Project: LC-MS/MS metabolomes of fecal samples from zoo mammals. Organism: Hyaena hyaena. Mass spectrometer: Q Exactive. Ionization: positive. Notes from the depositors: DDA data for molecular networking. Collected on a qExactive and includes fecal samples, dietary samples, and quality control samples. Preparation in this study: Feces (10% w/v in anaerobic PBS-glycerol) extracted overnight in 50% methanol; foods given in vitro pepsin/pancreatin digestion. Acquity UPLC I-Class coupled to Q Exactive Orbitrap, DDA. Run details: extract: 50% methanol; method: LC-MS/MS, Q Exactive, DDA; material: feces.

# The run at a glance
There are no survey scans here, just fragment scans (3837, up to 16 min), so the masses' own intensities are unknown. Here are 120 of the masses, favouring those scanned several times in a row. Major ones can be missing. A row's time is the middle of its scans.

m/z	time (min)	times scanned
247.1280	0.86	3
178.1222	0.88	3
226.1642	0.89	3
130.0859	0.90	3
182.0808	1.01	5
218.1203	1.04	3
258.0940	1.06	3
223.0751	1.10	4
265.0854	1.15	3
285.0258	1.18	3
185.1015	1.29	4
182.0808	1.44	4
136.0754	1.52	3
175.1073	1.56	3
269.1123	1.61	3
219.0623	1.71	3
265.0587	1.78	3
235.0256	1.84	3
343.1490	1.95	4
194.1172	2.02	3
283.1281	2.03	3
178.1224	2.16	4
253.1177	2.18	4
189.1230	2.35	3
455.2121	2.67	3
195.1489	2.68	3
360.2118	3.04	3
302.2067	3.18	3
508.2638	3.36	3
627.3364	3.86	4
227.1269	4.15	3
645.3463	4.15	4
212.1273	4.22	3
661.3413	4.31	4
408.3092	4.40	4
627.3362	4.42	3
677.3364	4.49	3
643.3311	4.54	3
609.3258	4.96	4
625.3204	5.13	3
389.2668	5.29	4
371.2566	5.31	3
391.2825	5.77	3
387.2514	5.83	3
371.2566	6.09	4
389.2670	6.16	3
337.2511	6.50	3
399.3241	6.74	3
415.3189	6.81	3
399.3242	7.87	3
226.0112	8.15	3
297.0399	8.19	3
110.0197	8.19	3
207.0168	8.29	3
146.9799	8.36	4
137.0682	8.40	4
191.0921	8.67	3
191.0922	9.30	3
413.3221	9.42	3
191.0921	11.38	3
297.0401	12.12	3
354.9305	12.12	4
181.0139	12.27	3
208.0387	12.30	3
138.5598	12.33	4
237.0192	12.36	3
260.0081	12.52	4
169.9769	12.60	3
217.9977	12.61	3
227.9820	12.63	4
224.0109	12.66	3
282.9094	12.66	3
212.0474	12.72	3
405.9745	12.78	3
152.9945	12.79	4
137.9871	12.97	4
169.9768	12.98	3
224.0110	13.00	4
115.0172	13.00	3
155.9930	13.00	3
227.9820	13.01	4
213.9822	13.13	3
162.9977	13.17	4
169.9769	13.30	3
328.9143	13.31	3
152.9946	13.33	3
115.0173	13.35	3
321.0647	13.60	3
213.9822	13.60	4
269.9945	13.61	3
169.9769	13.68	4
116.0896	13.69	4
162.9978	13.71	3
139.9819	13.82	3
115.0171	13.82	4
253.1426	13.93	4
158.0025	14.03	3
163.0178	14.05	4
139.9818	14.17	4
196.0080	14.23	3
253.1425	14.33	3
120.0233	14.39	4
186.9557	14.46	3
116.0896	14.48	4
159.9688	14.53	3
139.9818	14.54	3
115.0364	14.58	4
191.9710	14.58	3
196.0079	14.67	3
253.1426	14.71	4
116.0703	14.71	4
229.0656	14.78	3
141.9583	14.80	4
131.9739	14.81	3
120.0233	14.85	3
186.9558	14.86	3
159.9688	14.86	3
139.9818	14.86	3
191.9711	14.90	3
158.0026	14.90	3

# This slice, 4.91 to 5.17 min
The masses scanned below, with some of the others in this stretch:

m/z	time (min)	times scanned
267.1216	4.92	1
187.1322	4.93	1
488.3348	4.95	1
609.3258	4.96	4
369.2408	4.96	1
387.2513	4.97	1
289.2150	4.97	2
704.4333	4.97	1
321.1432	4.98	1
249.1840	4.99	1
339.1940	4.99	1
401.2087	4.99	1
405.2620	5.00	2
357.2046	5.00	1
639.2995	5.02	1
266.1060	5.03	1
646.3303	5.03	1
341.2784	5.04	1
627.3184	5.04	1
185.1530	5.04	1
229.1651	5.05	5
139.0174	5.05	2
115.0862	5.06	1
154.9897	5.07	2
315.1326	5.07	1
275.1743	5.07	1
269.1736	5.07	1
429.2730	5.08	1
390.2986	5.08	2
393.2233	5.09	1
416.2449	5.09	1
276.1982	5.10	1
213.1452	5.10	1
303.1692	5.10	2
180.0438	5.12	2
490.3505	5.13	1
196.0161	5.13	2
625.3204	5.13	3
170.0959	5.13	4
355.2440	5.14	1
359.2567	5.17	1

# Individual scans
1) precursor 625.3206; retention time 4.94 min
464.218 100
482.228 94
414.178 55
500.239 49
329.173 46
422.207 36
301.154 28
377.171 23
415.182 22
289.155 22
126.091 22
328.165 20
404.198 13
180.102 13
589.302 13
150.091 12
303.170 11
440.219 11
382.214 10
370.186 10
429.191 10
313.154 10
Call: Likely formula C33H44N4O8 ([M+H]+, ion C33H45N4O8+). Likely class: Tetrapyrroles and derivatives.
Fragment ions:
126.091: C7H12NO+
150.091: C9H12NO+
180.102: C10H14NO2+
289.155: C16H21N2O3+
301.154: C17H21N2O3+
303.170: C17H23N2O3+
313.154: C18H21N2O3+
328.165: C18H22N3O3+
329.173: C18H23N3O3+•
370.186: C18H28NO7+
377.171: C19H25N2O6+
404.198: C24H26N3O3+
414.178: C22H26N2O6+•
422.207: C24H28N3O4+
429.191: C24H29O7+
440.219: C24H30N3O5+
464.218: C26H30N3O5+
482.228: C26H32N3O6+
500.239: C26H34N3O7+
589.302: C33H41N4O6+

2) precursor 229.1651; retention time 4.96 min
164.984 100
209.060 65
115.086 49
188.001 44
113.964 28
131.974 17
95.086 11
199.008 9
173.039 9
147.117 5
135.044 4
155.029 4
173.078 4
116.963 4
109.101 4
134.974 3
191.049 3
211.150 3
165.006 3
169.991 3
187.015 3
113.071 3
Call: The ion is C10H21N4O2+. This scan alone may not settle the call. Much of the strong signal is not assigned to this ion.

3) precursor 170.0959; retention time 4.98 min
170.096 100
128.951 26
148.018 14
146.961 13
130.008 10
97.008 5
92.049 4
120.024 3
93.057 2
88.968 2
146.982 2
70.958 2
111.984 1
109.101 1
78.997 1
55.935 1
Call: Tentative composition C12H12N+.

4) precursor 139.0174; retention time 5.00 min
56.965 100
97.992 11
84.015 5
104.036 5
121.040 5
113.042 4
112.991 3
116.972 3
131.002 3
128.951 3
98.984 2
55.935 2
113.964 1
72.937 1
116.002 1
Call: Probably not a sample metabolite as such: calcium adduct ion, CaC4H7N2O+.

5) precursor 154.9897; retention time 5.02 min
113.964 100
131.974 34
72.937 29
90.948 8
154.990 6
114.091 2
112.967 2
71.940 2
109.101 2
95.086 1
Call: Reads as inorganic or metal-containing ion.

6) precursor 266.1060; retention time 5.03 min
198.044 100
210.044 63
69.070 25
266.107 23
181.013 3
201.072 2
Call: Likely formula C11H15N5OS ([M+H]+, ion C11H16N5OS+). Likely class: Imidazopyrimidines.
Fragment ions:
69.070: C5H9+
198.044: C6H8N5OS+
210.044: C7H8N5OS+
266.107: C11H16N5OS+ (precursor)
Candidates for C11H15N5OS [M+H]+, with the chance of each:
0.14 CSc1nc(NCC=C(C)C)c2[nH]c(=O)[nH]c2n1 (in silico)
0.86 none of these

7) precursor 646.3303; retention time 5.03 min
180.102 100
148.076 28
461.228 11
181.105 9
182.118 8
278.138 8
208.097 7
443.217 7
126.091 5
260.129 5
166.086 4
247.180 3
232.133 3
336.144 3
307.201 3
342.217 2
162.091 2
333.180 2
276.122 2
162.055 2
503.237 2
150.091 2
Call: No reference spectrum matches. Ranked ion formulas (unconfirmed): C33H48N3O10+ 0.09. Fragments with one fitting formula: 126.091 C7H12NO+.

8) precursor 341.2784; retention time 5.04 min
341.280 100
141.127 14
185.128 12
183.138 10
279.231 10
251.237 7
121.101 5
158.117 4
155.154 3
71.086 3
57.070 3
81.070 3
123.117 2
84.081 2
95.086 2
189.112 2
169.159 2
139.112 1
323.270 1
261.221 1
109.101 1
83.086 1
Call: Level 4: C19H36N2O3 | [M+H]+.
Fragment ions:
57.070: C4H9+
71.086: C5H11+
81.070: C6H9+
83.086: C6H11+
84.081: C5H10N+
95.086: C7H11+
109.101: C8H13+
121.101: C9H13+
123.117: C9H15+
139.112: C9H15O+
141.127: C9H17O+
155.154: C9H19N2+
158.117: C8H16NO2+
169.159: C11H21O+
183.138: C11H19O2+
185.128: C9H17N2O2+
251.237: C17H31O+
261.221: C18H29O+
279.231: C18H31O2+
323.270: C19H35N2O2+
341.280: C19H37N2O3+ (precursor)

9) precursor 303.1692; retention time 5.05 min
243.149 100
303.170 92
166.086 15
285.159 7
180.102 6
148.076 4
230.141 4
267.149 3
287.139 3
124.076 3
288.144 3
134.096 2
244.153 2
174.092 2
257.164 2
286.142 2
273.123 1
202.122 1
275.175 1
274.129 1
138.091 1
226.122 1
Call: [M+H]+ of C17H22N2O3; a weak lead is CCC1=C(C)C(=O)NC1=Cc1[nH]c(C)c(CCC(=O)O)c1C or something close to it. Likely class: Tetrapyrroles and derivatives.
Fragment ions:
148.076: C9H10NO+
166.086: C9H12NO2+
180.102: C10H14NO2+
243.149: C15H19N2O+
285.159: C17H21N2O2+
303.170: C17H23N2O3+ (precursor)
Candidates for C17H22N2O3 [M+H]+, with the chance of each:
0.29 CCC1=C(C)C(=O)NC1=Cc1[nH]c(C)c(CCC(=O)O)c1C
0.05 CCC1=C(CC)C(=Cc2[nH]cc(CCC(=O)O)c2C)NC1=O
0.04 CCC1=C(C)C(=O)NC1=Cc1cc(C)c(CCCC(=O)O)[nH]1
0.62 none of these

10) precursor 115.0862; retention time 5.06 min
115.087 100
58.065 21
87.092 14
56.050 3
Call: [M+H]+ of C5H10N2O; best candidate, uncertain: 1,3-Dimethyl-2-imidazolidinone, CN1CCN(C)C1=O.
Fragment ions:
56.050: C3H6N+
58.065: C3H8N+
87.092: C4H11N2+
115.087: C5H11N2O+ (precursor)
Candidates for C5H10N2O [M+H]+, with the chance of each:
0.68 1,3-Dimethyl-2-imidazolidinone, CN1CCN(C)C1=O
0.07 1-methylpiperazin-2-one, CN1CCNCC1=O
0.25 none of these

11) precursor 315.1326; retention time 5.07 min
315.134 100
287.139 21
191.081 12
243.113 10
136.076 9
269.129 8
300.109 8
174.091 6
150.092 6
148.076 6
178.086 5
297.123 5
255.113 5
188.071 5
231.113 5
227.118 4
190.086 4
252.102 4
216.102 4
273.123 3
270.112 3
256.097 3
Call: Likely formula C17H18N2O4 ([M+H]+, ion C17H19N2O4+).
Fragment ions:
136.076: C8H10NO+
148.076: C9H10NO+
150.092: C9H12NO+
174.091: C11H12NO+
178.086: C10H12NO2+
188.071: C11H10NO2+
190.086: C11H12NO2+
191.081: C10H11N2O2+
216.102: C13H14NO2+
227.118: C14H15N2O+
231.113: C13H15N2O2+
243.113: C14H15N2O2+
252.102: C16H14NO2+
255.113: C15H15N2O2+
256.097: C15H14NO3+
269.129: C16H17N2O2+
270.112: C16H16NO3+
273.123: C15H17N2O3+
287.139: C16H19N2O3+
297.123: C17H17N2O3+
315.134: C17H19N2O4+ (precursor)

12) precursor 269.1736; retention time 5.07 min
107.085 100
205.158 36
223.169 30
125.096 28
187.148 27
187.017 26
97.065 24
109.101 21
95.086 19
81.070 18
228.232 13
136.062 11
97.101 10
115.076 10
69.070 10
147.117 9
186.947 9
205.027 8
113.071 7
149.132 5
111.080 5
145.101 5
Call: The ion is C15H25O4+.
Fragment ions:
69.070: C5H9+
81.070: C6H9+
95.086: C7H11+
97.065: C6H9O+
97.101: C7H13+
107.085: C8H11+
109.101: C8H13+
111.080: C7H11O+
115.076: C6H11O2+
125.096: C8H13O+
145.101: C11H13+
147.117: C11H15+
149.132: C11H17+
187.148: C14H19+
205.158: C14H21O+
223.169: C14H23O2+

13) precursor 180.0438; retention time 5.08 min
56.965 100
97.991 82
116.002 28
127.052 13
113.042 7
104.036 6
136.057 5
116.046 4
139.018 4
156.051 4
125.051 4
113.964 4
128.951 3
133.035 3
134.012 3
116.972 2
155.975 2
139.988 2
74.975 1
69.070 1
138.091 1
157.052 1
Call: Probably not a sample metabolite as such: calcium adduct ion, CaC6H10N3O+.

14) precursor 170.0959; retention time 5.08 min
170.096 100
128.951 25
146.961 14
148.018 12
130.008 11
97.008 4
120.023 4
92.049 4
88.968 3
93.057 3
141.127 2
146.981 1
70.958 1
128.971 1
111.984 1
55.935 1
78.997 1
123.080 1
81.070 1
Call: Tentative composition C12H12N+.

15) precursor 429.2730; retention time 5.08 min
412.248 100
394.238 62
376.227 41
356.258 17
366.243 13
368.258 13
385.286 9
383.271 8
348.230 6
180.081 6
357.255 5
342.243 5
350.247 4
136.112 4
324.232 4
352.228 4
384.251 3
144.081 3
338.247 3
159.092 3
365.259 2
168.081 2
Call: The ion is C25H37N2O4+.
Fragment ions:
136.112: C9H14N+
180.081: C13H10N+
342.243: C22H32NO2+
350.247: C24H32NO+
356.258: C23H34NO2+
357.255: C22H33N2O2+
366.243: C24H32NO2+
368.258: C24H34NO2+
376.227: C25H30NO2+
383.271: C24H35N2O2+
385.286: C24H37N2O2+
394.238: C25H32NO3+
412.248: C25H34NO4+

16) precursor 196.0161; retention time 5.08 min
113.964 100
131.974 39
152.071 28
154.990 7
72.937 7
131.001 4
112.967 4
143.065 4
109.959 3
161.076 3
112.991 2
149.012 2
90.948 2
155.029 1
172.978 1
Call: Probably not a sample metabolite as such: iron adduct ion, FeC6H10N3O+.

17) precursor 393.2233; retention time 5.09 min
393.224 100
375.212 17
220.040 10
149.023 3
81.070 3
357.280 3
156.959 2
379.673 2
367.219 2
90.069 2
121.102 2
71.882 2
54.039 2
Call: Tentative composition C20H34NaO6+. Another ion of the same compound would help confirm this.

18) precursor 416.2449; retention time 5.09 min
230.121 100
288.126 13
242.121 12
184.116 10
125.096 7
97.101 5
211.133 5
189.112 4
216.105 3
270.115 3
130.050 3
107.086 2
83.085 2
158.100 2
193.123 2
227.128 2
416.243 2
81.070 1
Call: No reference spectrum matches. Ranked ion formulas (unconfirmed): C21H38NO5S+ 0.90. Top candidate: [M+H]+ of C21H37NO5S. Assuming C21H38NO5S+: fragments: 288.126 C13H22NO4S+, 242.121 C12H20NO2S+, 230.121 C11H20NO2S+, 211.133 C12H19O3+, 184.116 C10H18NS+, 125.096 C8H13O+, 97.101 C7H13+.

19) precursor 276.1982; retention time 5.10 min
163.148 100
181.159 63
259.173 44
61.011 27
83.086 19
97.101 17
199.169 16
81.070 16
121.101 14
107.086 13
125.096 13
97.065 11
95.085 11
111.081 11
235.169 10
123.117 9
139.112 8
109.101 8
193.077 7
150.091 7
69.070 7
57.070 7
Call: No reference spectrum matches. Ranked ion formulas (unconfirmed): C14H30NO2S+ 0.86. Top candidate: [M+H]+ of C14H29NO2S. Assuming C14H30NO2S+: fragment formulas: 259.173 C14H27O2S+, 199.169 C12H23O2+, 181.159 C12H21O+, 163.148 C12H19+, 139.112 C9H15O+, 125.096 C8H13O+, 123.117 C9H15+, 121.101 C9H13+, 111.081 C7H11O+, 109.101 C8H13+, 107.086 C8H11+, 97.101 C7H13+, 97.065 C6H9O+, 95.085 C7H11+, 83.086 C6H11+, 81.070 C6H9+, 69.070 C5H9+, 61.011 C2H5S+, 57.070 C4H9+. Mass differences fit NH3 to 259.173.

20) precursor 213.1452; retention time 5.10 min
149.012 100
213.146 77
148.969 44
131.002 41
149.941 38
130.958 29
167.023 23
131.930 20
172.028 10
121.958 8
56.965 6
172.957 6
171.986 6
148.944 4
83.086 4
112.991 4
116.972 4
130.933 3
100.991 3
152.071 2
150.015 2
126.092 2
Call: Reads as inorganic or metal-containing ion. This scan alone may not settle the call.

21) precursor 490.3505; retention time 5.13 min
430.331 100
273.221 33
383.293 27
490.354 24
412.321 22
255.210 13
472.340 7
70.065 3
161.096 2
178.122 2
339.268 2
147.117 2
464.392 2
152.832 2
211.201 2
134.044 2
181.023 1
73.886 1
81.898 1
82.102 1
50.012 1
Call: The ion is C29H48NO5+. Likely class: Steroids and steroid derivatives.
Fragment ions:
255.210: C19H27+
273.221: C19H29O+
383.293: C26H39O2+
412.321: C27H42NO2+
430.331: C27H44NO3+
490.354: C29H48NO5+ (precursor)

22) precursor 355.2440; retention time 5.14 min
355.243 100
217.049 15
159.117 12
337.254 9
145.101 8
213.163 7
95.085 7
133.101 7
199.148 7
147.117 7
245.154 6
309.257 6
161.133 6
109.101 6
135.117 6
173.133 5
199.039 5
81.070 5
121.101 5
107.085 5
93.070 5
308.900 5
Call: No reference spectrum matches. Formula: undetermined. Fragments with one fitting formula: 173.133 C13H17+, 161.133 C12H17+, 159.117 C12H15+, 147.117 C11H15+, 145.101 C11H13+, 135.117 C10H15+, 133.101 C10H13+, 121.101 C9H13+, 109.101 C8H13+, 107.085 C8H11+, 95.085 C7H11+, 93.070 C7H9+, 81.070 C6H9+.

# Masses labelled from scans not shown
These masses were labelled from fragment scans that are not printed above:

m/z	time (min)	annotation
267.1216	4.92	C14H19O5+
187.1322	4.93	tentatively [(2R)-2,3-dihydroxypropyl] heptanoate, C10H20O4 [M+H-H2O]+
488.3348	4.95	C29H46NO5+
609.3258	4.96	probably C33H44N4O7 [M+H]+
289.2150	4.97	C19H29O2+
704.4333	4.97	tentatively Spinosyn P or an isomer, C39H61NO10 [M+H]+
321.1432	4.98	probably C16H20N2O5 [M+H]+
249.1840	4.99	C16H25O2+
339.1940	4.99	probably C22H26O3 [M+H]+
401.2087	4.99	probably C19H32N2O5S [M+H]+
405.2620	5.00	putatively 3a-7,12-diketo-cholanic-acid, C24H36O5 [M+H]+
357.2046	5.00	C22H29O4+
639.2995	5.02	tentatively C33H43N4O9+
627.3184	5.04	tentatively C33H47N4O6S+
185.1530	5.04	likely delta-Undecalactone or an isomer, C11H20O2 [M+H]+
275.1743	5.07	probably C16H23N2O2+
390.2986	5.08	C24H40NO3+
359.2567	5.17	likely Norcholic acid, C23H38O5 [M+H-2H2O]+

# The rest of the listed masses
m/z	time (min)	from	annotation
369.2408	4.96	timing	probably [M+H-2H2O]+ of the molecule that gives 405.2620 (putatively 3a-7,12-diketo-cholanic-acid)
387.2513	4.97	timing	probably [M+H-H2O]+ of the molecule that gives 405.2620 (putatively 3a-7,12-diketo-cholanic-acid)
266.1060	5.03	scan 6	probably C11H15N5OS [M+H]+
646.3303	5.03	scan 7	unassigned
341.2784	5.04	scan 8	probably C19H36N2O3 [M+H]+
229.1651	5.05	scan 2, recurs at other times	probably C10H21N4O2+ (the spectrum may be mixed) (perhaps background, or a peak's tail)
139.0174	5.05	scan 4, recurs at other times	probably a calcium adduct ion (perhaps background, or a peak's tail)
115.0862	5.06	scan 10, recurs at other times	tentatively 1,3-Dimethyl-2-imidazolidinone, C5H10N2O [M+H]+ (perhaps background, or a peak's tail)
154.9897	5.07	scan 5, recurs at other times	probably an inorganic or metal-containing ion (perhaps background, or a peak's tail)
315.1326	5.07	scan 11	probably C17H18N2O4 [M+H]+
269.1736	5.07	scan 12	C15H25O4+
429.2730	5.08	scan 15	C25H37N2O4+
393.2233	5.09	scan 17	tentatively C20H34NaO6+
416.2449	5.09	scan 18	unassigned
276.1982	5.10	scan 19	unassigned
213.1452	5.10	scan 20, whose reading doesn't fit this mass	unassigned
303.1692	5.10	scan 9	tentatively CCC1=C(C)C(=O)NC1=Cc1[nH]c(C)c(CCC(=O)O)c1C or an isomer, C17H22N2O3 [M+H]+
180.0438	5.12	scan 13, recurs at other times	probably a calcium adduct ion (perhaps background, or a peak's tail)
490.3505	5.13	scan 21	C29H48NO5+
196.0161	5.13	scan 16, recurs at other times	probably an iron adduct ion (perhaps background, or a peak's tail)
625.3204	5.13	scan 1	probably C33H44N4O8 [M+H]+
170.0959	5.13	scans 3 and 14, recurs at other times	tentatively C12H12N+ (perhaps background, or a peak's tail)
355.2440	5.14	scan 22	unassigned

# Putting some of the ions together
- At 5.00 min, 3 masses probably come from one molecule, putatively 3a-7,12-diketo-cholanic-acid (C24H36O5): 405.2620 [M+H]+, 387.2513 [M+H-H2O]+ and 369.2408 [M+H-2H2O]+.